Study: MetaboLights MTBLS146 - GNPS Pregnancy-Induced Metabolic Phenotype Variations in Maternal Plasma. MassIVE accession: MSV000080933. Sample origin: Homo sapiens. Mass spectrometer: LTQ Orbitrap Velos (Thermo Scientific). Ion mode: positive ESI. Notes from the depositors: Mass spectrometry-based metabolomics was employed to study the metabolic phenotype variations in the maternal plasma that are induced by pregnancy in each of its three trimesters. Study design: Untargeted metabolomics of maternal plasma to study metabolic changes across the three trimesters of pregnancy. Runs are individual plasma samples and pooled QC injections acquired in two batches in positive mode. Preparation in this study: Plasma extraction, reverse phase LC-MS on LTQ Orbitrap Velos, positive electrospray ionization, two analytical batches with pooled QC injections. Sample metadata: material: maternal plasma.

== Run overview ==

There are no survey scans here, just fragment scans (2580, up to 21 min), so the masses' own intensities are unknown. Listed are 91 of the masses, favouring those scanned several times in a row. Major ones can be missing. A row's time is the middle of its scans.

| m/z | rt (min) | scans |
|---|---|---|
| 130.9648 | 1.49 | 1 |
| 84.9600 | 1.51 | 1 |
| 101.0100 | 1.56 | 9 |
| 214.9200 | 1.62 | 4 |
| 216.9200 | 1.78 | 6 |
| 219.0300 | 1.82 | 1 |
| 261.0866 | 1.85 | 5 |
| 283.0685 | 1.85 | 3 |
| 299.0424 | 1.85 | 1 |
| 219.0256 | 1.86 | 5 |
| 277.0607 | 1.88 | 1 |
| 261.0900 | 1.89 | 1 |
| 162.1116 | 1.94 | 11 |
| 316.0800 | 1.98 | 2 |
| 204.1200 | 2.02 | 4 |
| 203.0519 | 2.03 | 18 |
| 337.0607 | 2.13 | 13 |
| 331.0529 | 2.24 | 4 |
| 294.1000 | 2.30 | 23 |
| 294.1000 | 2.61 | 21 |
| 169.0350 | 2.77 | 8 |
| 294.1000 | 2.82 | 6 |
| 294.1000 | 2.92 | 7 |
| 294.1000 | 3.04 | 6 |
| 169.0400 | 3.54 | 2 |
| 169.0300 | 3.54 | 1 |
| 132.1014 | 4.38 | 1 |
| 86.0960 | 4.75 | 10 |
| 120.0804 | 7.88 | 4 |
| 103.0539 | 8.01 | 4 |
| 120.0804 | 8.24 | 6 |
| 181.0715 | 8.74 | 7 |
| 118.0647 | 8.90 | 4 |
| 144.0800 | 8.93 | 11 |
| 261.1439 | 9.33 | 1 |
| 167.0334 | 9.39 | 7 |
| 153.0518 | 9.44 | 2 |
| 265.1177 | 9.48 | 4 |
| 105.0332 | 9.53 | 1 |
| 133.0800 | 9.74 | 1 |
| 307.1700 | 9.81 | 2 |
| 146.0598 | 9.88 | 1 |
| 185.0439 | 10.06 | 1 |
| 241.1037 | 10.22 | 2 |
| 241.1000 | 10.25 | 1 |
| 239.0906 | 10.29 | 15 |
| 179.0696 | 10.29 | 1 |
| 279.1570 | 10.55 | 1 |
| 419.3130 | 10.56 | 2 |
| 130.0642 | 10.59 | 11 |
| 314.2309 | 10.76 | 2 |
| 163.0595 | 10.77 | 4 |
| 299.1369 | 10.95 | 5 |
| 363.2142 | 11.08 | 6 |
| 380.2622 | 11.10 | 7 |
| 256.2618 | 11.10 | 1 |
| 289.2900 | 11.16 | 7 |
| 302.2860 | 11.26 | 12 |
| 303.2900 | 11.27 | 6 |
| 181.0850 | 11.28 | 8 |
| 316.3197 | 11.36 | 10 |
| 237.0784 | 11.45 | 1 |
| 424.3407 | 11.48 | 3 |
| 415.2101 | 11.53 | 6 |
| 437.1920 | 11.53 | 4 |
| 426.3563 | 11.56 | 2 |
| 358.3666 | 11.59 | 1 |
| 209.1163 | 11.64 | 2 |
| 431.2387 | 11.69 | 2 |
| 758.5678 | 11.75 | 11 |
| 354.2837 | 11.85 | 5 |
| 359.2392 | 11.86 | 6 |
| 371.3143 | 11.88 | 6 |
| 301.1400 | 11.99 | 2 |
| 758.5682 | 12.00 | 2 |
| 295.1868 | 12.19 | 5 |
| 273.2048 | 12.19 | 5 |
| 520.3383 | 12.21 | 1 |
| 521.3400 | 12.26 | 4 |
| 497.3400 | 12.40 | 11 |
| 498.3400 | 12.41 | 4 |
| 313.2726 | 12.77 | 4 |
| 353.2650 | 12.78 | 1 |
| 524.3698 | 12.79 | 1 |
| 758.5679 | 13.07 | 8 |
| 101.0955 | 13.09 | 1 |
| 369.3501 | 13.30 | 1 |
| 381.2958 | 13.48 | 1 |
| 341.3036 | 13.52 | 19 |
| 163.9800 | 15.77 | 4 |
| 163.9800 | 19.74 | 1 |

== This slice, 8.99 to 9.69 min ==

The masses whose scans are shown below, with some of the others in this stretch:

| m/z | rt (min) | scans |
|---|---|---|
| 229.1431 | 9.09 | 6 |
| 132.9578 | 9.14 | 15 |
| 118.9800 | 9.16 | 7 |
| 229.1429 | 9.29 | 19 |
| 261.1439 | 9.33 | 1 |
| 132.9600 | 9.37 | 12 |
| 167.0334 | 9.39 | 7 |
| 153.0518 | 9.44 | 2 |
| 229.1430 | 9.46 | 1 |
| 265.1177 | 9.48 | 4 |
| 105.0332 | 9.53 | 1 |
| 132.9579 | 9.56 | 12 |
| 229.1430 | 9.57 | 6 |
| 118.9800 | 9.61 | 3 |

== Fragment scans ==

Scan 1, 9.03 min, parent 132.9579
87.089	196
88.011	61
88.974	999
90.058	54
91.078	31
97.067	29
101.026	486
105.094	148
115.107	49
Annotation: Reads as inorganic or metal-containing ion. This scan alone may not settle the call.

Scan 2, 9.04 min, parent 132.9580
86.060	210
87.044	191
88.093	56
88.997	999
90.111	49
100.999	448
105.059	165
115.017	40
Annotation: Reads as inorganic or metal-containing ion. This scan alone may not settle the call.

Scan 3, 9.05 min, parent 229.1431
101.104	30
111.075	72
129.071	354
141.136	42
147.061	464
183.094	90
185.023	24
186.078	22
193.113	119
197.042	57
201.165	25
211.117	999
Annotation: Composition C12H21O4+; not identified further. This scan alone may not settle the call. Much of the strong signal is not assigned to this ion.

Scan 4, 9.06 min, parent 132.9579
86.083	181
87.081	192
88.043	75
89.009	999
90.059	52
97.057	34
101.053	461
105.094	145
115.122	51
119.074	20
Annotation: Reads as inorganic or metal-containing ion. This scan alone may not settle the call.

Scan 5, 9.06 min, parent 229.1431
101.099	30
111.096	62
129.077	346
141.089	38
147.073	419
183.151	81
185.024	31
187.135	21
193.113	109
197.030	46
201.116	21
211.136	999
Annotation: Ion formula probably C12H21O4+. This scan alone may not settle the call.

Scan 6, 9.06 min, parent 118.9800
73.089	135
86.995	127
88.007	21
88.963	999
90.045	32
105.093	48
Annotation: Reads as inorganic or metal-containing ion.

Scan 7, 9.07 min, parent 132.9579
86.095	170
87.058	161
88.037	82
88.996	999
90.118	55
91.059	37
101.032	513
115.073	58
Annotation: Reads as inorganic or metal-containing ion. This scan alone may not settle the call.

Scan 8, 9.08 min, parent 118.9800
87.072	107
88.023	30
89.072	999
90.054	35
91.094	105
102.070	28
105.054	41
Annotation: Reads as inorganic or metal-containing ion. This scan alone may not settle the call.

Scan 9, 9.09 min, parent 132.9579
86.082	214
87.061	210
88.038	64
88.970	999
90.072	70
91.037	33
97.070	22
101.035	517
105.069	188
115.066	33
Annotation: Reads as inorganic or metal-containing ion. This scan alone may not settle the call.

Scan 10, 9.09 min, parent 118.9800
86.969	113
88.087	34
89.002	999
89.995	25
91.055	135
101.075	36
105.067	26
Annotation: Reads as inorganic or metal-containing ion. This scan alone may not settle the call.

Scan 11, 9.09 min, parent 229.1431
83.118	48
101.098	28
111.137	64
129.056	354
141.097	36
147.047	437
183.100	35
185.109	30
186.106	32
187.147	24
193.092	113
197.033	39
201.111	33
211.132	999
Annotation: Likely formula C12H20O4 ([M+H]+, ion C12H21O4+). This scan alone may not settle the call.
Peak assignments:
211.132: C12H19O3+
129.056: C6H9O3+

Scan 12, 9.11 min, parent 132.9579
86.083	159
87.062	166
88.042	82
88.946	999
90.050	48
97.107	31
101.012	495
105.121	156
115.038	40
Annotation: Reads as inorganic or metal-containing ion. This scan alone may not settle the call.

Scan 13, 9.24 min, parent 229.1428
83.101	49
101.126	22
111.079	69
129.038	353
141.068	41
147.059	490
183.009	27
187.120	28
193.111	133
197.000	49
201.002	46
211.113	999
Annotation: Composition C12H21O4+; not identified further. This scan alone may not settle the call. Much of the strong signal is not assigned to this ion.

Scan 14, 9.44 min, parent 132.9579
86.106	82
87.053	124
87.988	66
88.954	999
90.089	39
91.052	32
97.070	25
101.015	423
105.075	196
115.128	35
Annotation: Reads as inorganic or metal-containing ion. This scan alone may not settle the call.

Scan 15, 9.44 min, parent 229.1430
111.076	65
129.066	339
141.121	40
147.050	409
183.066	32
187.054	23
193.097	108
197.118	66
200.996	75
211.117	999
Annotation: Ion formula probably C12H21O4+. This scan alone may not settle the call. Much of the strong signal is not assigned to this ion.

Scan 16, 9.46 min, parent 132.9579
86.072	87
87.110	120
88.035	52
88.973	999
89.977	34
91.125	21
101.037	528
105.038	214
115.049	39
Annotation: Reads as inorganic or metal-containing ion. This scan alone may not settle the call.

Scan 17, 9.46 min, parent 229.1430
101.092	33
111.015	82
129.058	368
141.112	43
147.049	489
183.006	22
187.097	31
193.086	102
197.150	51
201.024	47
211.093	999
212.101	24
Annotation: Ion formula probably C12H21O4+. This scan alone may not settle the call. Much of the strong signal is not assigned to this ion.

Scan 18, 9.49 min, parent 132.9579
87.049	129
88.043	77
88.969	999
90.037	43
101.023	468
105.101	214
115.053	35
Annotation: Reads as inorganic or metal-containing ion. This scan alone may not settle the call.

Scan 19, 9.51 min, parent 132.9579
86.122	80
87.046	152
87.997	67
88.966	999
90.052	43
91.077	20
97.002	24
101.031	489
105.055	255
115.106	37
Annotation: Reads as inorganic or metal-containing ion. This scan alone may not settle the call.

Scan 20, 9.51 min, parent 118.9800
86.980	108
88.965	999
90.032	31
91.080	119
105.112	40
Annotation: Reads as inorganic or metal-containing ion. This scan alone may not settle the call.

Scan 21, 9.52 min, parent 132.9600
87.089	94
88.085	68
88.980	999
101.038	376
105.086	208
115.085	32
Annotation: Reads as inorganic or metal-containing ion. This scan alone may not settle the call.

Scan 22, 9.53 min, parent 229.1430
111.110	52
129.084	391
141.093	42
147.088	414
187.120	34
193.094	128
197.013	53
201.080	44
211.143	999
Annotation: Ion formula probably C12H21O4+. This scan alone may not settle the call. Much of the strong signal is not assigned to this ion.

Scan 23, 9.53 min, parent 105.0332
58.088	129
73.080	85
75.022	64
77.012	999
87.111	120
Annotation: Ion formula probably C7H5O+. This scan alone may not settle the call. Much of the strong signal is not assigned to this ion.

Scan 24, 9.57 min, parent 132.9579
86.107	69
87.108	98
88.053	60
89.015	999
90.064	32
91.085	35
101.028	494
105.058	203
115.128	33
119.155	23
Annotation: Reads as inorganic or metal-containing ion. This scan alone may not settle the call.

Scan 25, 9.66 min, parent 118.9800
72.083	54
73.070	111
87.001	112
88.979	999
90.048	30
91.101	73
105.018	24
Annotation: Reads as inorganic or metal-containing ion. This scan alone may not settle the call.

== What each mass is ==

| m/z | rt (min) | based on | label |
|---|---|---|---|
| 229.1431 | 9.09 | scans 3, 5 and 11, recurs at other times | probably C12H20O4 [M+H]+ (perhaps background, or a peak's tail) |
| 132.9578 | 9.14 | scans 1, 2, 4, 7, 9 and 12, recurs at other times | probably an inorganic or metal-containing ion (perhaps background, or a peak's tail) |
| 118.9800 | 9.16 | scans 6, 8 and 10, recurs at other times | probably an inorganic or metal-containing ion (perhaps background, or a peak's tail) |
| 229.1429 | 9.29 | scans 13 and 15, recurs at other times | probably C12H21O4+ (the spectrum may be mixed) (perhaps background, or a peak's tail) |
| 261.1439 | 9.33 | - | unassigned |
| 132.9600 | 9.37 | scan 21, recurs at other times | probably an inorganic or metal-containing ion (perhaps background, or a peak's tail) |
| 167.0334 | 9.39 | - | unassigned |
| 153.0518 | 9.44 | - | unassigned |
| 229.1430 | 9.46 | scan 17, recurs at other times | tentatively C12H21O4+ (the spectrum may be mixed) (perhaps background, or a peak's tail) |
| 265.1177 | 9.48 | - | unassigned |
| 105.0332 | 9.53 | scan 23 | tentatively C7H5O+ (the spectrum may be mixed) |
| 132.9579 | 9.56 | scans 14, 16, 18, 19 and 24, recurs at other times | probably an inorganic or metal-containing ion (perhaps background, or a peak's tail) |
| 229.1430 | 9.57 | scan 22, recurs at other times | tentatively C12H21O4+ (the spectrum may be mixed) (perhaps background, or a peak's tail) |
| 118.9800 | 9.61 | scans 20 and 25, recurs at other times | probably an inorganic or metal-containing ion (perhaps background, or a peak's tail) |